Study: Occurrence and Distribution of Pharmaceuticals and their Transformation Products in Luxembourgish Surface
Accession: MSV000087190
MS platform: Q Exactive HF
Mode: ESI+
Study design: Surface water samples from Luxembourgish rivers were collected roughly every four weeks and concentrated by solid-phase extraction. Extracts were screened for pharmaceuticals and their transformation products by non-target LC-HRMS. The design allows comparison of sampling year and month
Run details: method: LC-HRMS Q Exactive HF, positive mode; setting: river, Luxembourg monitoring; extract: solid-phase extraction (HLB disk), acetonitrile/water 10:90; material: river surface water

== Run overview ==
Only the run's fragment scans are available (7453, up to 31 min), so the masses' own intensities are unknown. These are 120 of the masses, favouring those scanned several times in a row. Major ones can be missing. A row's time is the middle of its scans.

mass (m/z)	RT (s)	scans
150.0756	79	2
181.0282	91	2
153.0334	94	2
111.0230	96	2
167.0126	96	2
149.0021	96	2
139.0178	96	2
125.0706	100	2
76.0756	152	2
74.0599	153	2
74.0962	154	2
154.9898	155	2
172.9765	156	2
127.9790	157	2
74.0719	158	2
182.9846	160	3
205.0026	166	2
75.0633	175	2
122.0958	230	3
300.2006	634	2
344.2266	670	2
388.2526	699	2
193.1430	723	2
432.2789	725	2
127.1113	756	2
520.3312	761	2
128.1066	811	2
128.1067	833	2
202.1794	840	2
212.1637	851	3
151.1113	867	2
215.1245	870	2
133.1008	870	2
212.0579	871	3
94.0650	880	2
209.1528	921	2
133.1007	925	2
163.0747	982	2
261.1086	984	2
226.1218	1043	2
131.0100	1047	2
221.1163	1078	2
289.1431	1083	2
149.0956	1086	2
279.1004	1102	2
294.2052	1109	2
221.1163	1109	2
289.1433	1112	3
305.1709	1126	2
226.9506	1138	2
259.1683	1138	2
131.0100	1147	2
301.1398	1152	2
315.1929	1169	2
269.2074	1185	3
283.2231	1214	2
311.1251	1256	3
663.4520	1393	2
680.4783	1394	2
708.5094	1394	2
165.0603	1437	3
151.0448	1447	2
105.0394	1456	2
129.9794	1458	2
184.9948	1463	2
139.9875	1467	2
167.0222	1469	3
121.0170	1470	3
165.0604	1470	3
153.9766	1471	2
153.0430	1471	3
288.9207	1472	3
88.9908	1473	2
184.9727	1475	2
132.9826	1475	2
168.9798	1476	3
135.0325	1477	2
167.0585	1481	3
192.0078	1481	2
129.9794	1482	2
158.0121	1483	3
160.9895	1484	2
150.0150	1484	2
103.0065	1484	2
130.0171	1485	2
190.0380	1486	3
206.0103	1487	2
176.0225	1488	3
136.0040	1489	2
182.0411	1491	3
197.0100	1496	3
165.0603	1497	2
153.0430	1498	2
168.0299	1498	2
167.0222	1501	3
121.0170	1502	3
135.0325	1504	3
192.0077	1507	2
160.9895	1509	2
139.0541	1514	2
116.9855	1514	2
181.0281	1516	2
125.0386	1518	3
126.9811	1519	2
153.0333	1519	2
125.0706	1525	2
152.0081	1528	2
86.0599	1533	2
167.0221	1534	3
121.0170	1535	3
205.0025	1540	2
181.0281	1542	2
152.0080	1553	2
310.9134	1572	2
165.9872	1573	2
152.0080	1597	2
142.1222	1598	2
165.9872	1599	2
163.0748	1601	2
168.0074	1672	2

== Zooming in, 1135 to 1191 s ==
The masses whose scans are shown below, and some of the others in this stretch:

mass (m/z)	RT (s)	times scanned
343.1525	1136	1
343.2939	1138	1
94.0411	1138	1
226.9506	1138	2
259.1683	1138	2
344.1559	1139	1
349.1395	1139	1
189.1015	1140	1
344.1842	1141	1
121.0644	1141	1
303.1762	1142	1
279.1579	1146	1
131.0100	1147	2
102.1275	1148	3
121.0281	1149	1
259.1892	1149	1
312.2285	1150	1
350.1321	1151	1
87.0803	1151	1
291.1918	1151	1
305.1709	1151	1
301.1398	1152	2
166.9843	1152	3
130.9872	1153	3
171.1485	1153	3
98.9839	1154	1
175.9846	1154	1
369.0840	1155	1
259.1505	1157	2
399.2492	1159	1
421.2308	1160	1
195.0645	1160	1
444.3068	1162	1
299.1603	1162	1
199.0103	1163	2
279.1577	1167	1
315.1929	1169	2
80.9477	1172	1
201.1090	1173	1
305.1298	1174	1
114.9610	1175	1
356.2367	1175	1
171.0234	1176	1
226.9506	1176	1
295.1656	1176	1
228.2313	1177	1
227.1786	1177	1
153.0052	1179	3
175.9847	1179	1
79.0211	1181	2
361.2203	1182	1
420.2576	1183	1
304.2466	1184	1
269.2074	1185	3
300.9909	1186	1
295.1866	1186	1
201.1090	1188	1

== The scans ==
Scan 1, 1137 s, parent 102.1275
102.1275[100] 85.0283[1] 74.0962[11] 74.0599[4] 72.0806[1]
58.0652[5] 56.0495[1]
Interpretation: [M+H]+ of C6H15N, probably Triethylamine, CCN(CC)CC. Likely class: Organonitrogen compounds.
Annotated peaks: m/z 58.0652 C3H8N+ loss of C3H8 | m/z 72.0806 C4H10N+ loss of C2H6 | m/z 74.0962 C4H12N+ loss of C2H4 | m/z 102.1275 precursor
Candidates for C6H15N [M+H]+, with the chance of each: Triethylamine, CCN(CC)CC, p=0.76 | other, p=0.24

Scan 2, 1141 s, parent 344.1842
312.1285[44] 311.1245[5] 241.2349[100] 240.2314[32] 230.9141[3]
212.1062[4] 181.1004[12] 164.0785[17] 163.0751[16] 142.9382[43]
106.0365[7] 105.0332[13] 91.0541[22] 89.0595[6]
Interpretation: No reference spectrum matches. No formula scored well. By mass alone: 91.0541 C7H7+, 89.0595 C4H9O2+. Possible markers: 91.0541 (benzyl or tropylium).

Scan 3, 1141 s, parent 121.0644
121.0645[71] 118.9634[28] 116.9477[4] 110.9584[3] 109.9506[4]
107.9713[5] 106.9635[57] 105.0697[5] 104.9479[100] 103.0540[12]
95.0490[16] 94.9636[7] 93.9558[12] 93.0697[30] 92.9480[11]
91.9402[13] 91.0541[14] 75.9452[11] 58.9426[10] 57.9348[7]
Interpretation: Best ion formula, uncertain: C8H9O+. Some main peaks are unassigned, so the spectrum may be mixed.

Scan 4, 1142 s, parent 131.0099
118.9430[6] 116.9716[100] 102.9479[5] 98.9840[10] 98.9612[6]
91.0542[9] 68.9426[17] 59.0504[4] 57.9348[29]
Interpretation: Likely inorganic or metal-containing ion.

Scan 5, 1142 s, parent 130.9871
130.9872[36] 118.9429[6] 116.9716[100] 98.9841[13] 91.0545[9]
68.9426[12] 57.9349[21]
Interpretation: Likely inorganic or metal-containing ion.

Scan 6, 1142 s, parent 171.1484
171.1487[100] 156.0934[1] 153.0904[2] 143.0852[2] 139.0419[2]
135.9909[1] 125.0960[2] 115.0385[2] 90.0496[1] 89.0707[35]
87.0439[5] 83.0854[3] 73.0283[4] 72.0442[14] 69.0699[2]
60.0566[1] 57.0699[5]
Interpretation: [M+H]+ of C9H18N2O; a weak lead is 3-Cyclohexyl-1,1-dimethylurea, CN(C)C(=O)NC1CCCCC1 or something close to it.
Annotated peaks: m/z 57.0699 C4H9+ | m/z 69.0699 C5H9+ | m/z 72.0442 C3H6NO+ loss of C6H13N | m/z 83.0854 C6H11+ loss of C3H8N2O | m/z 89.0707 C3H9N2O+ loss of C6H10 | m/z 125.0960 C8H13O+ loss of CH6N2 | m/z 171.1487 precursor
Candidates for C9H18N2O [M+H]+, with the chance of each: 3-Cyclohexyl-1,1-dimethylurea, CN(C)C(=O)NC1CCCCC1, p=0.25 | other, p=0.75

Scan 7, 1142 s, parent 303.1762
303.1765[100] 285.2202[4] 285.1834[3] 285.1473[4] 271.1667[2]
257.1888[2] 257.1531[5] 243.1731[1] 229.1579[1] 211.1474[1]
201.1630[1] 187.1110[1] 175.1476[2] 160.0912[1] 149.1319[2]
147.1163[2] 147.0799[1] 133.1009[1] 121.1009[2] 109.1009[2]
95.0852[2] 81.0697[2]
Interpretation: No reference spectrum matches. No formula scored well. By mass alone: 149.1319 C11H17+, 147.1163 C11H15+, 133.1009 C10H13+, 121.1009 C9H13+, 109.1009 C8H13+, 95.0852 C7H11+, 81.0697 C6H9+.

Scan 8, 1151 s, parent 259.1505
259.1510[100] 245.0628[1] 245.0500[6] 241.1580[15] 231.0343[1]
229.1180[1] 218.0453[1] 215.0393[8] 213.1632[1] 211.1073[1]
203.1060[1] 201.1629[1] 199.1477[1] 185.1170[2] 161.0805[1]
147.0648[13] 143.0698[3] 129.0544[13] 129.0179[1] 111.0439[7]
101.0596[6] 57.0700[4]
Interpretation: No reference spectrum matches. No formula scored well. By mass alone: 57.0700 C4H9+.

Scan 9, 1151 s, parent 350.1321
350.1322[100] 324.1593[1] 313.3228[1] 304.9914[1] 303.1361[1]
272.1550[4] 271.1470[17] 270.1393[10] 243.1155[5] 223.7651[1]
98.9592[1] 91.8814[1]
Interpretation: C17H21FN3O2S+; most likely C17H20FN3O2S as [M+H]+. No structure assigned.
Annotated peaks: m/z 243.1155 C11H19N2O2S+ | m/z 270.1393 C16H17FN3+ loss of CH4O2S | m/z 271.1470 C16H18FN3+• | m/z 272.1550 C16H19FN3+ loss of CH2O2S | m/z 350.1322 precursor
Candidates for C17H20FN3O2S [M+H]+, with the chance of each: C=Cc1c(-c2ccc(F)cc2)nc(N(C)S(C)(=O)=O)nc1C(C)C, p=0.27 | other, p=0.73

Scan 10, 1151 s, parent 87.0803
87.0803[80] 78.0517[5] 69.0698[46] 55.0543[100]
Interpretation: C5H11O+; most likely C5H10O as [M+H]+. No structure assigned.
Annotated peaks: m/z 55.0543 C4H7+ loss of CH4O | m/z 69.0698 C5H9+ loss of H2O | m/z 87.0803 precursor
Candidates for C5H10O [M+H]+, with the chance of each: 3-Pentanone, CCC(=O)CC, p=0.37 | Pentanal, CCCCC=O, p=0.10 | Isovaleraldehyde, CC(C)CC=O, p=0.10 | 2-methylbutanal, CCC(C)C=O, p=0.06 | other, p=0.37

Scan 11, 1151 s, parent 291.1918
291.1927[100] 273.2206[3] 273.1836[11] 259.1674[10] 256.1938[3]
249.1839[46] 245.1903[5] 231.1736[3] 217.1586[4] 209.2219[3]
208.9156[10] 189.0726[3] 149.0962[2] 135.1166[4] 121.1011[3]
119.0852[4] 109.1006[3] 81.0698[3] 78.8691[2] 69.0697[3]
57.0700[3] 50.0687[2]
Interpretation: Best ion formula, uncertain: C16H28NaO3+. This scan alone may not settle the call.
Annotated peaks: m/z 57.0700 C4H9+ | m/z 69.0697 C5H9+ | m/z 81.0698 C6H9+ | m/z 109.1006 C8H13+ | m/z 119.0852 C9H11+ | m/z 121.1011 C9H13+ | m/z 135.1166 C10H15+ | m/z 149.0962 C10H13O+ | m/z 217.1586 C15H21O+ | m/z 231.1736 C16H23O+ | m/z 249.1839 C16H25O2+ | m/z 259.1674 C15H24NaO2+ loss of CH4O | m/z 291.1927 precursor

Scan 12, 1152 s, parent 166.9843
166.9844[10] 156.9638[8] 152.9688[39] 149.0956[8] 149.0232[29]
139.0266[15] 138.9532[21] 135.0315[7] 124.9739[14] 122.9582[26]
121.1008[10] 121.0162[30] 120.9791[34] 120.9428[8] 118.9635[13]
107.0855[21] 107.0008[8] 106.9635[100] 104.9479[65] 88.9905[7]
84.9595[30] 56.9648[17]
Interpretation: Likely inorganic or metal-containing ion.

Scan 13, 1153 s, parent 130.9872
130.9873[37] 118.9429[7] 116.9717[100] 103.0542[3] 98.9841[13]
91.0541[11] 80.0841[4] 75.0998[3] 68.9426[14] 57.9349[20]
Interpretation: Likely inorganic or metal-containing ion.

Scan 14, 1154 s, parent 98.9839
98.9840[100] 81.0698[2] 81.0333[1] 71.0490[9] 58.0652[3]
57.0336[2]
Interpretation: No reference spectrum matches. No formula scored well.

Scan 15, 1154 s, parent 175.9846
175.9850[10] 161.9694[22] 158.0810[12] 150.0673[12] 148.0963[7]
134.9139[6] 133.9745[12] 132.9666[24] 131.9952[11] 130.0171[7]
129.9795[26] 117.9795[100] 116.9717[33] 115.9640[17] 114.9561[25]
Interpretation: Likely inorganic or metal-containing ion.

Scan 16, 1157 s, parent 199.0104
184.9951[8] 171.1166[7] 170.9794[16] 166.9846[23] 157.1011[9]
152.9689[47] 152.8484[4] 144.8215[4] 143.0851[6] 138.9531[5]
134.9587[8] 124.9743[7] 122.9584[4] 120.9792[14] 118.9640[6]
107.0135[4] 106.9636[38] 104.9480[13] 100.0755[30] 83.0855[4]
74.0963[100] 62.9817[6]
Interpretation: Likely inorganic or metal-containing ion.

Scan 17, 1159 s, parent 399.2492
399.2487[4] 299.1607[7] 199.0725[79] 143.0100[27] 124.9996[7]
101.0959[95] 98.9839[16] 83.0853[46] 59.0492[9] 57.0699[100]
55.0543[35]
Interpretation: Tri(butoxyethyl)phosphate, C18H39O7P, [M+H]+, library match (level 2). SMILES CCCCOCCOP(=O)(OCCOCCCC)OCCOCCCC. Belongs to Organic phosphoric acids and derivatives.
Annotated peaks: m/z 55.0543 C4H7+ | m/z 57.0699 C4H9+ | m/z 59.0492 C3H7O+ | m/z 83.0853 C6H11+ | m/z 98.9839 H4O4P+ | m/z 101.0959 C6H13O+ | m/z 124.9996 C2H6O4P+ | m/z 143.0100 C2H8O5P+ | m/z 199.0725 C6H16O5P+ | m/z 299.1607 C12H28O6P+ | m/z 399.2487 precursor

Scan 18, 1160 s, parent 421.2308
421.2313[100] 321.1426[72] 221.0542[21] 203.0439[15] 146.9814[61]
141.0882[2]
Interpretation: Comes out with scan 17, and together they fit one molecule, C18H39O7P, as [M+H]+ there and [M+Na]+ here. That would make the ion C18H39NaO7P+.
Annotated peaks: m/z 146.9814 C2H5NaO4P+ | m/z 203.0439 C6H13NaO4P+ | m/z 221.0542 C6H15NaO5P+ | m/z 321.1426 C12H27NaO6P+ | m/z 421.2313 precursor
Candidates for C18H39O7P [M+Na]+, with the chance of each: Tri(butoxyethyl)phosphate, CCCCOCCOP(=O)(OCCOCCCC)OCCOCCCC, p=0.17 | other, p=0.83

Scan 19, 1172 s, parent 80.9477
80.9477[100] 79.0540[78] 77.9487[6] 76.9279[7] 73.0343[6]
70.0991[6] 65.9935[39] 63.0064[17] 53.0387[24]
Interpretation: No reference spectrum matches. No formula scored well.

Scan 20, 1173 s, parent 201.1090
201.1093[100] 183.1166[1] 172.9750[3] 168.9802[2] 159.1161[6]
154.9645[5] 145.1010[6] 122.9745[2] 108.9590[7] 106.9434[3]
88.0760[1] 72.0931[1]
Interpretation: Likely inorganic or metal-containing ion.

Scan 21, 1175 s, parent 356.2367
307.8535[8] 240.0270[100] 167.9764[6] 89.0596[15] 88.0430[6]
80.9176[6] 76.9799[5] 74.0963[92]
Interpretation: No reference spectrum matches. No formula scored well. By mass alone: 89.0596 C4H9O2+, 74.0963 C4H12N+. Possible markers: 89.0596 (polyethylene glycol unit).

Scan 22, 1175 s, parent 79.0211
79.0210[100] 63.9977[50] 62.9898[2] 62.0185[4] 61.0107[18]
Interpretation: Dimethyl sulfoxide, C[S+](C)[O-]; C2H6OS, [M+H]+. No standard was run.
Annotated peaks: m/z 61.0107 C2H5S+ loss of H2O | m/z 79.0210 precursor
Candidates for C2H6OS [M+H]+, with the chance of each: Dimethyl sulfoxide, C[S+](C)[O-], p=0.90 | other, p=0.10

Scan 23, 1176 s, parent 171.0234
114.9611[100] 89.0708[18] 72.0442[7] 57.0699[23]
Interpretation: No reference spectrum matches. Formula candidates: C4H12O3PS+, score 0.51. If right, neutral C4H11O3PS, [M+H]+. Assuming C4H12O3PS+: assigned product ions: 114.9611 H4O3PS+, 57.0699 C4H9+. Mass differences fit C4H8 to 114.9611.

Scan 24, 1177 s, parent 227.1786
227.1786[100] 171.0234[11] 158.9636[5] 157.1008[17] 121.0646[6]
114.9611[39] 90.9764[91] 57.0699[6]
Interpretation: The ion is C17H23+. This scan alone may not settle the call. Some main peaks are unassigned, so the spectrum may be mixed.

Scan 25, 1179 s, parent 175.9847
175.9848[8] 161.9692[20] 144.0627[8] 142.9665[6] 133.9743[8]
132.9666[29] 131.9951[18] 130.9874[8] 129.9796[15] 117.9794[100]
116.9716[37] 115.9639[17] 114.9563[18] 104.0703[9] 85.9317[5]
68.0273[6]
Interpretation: Likely inorganic or metal-containing ion.

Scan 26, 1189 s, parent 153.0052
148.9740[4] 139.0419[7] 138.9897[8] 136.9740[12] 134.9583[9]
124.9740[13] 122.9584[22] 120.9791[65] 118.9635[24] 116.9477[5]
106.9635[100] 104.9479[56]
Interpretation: Likely inorganic or metal-containing ion.

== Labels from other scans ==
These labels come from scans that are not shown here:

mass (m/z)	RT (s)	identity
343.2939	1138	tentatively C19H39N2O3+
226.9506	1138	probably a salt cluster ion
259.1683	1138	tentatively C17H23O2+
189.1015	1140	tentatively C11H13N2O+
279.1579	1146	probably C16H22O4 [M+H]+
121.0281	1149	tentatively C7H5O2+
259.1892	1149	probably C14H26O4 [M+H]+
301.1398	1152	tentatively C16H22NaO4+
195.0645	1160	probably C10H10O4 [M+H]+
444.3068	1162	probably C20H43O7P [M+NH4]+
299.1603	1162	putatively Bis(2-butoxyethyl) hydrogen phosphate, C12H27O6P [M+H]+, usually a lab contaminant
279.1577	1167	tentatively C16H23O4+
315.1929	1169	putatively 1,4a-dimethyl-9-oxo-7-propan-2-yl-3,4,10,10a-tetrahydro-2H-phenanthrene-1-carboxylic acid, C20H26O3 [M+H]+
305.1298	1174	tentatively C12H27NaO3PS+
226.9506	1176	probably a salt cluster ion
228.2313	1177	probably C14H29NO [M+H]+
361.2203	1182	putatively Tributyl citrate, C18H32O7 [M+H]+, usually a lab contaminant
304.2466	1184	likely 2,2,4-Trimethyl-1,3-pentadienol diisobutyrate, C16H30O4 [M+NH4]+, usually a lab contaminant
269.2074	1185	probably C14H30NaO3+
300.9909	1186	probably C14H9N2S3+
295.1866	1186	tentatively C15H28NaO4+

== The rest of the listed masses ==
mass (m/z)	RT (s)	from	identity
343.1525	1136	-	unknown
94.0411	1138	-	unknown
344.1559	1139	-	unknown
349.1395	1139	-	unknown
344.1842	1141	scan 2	unknown
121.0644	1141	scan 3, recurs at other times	tentatively C8H9O+ (the spectrum may be mixed) (perhaps background, or a peak's tail)
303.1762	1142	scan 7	unknown
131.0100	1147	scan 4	probably an inorganic or metal-containing ion
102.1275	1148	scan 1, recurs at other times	likely Triethylamine, C6H15N [M+H]+, usually a lab contaminant (perhaps background, or a peak's tail)
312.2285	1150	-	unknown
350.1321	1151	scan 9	probably C17H20FN3O2S [M+H]+
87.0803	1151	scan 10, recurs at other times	probably C5H10O [M+H]+ (perhaps background, or a peak's tail)
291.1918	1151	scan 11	tentatively C16H28NaO3+
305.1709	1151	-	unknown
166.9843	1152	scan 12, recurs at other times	probably an inorganic or metal-containing ion (perhaps background, or a peak's tail)
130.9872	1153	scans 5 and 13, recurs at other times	probably an inorganic or metal-containing ion (perhaps background, or a peak's tail)
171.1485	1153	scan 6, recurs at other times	tentatively 3-Cyclohexyl-1,1-dimethylurea or an isomer, C9H18N2O [M+H]+ (perhaps background, or a peak's tail)
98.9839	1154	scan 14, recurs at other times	unknown (perhaps background, or a peak's tail)
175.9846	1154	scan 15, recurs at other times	probably an inorganic or metal-containing ion (perhaps background, or a peak's tail)
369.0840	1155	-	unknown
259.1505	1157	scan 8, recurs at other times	unknown (perhaps background, or a peak's tail)
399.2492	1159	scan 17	putatively Tri(butoxyethyl)phosphate, C18H39O7P [M+H]+, usually a lab contaminant
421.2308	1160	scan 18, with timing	probably [M+Na]+ of the molecule that gives 399.2492 (putatively Tri(butoxyethyl)phosphate), usually a lab contaminant
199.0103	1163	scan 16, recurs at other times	probably an inorganic or metal-containing ion (perhaps background, or a peak's tail)
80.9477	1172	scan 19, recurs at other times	unknown (perhaps background, or a peak's tail)
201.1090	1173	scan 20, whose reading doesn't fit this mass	unknown
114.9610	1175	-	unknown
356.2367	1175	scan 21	unknown
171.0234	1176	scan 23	unknown
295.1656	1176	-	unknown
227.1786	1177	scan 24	probably C17H23+ (the spectrum may be mixed)
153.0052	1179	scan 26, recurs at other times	probably an inorganic or metal-containing ion (perhaps background, or a peak's tail)
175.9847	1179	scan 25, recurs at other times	probably an inorganic or metal-containing ion (perhaps background, or a peak's tail)
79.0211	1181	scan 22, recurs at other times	Dimethyl sulfoxide, C2H6OS [M+H]+, usually a lab contaminant (perhaps background, or a peak's tail)
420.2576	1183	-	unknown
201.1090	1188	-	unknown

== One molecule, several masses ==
- At 1159 s, 2 masses probably come from one molecule, putatively Tri(butoxyethyl)phosphate (C18H39O7P), usually a lab contaminant: 399.2492 [M+H]+ and 421.2308 [M+Na]+.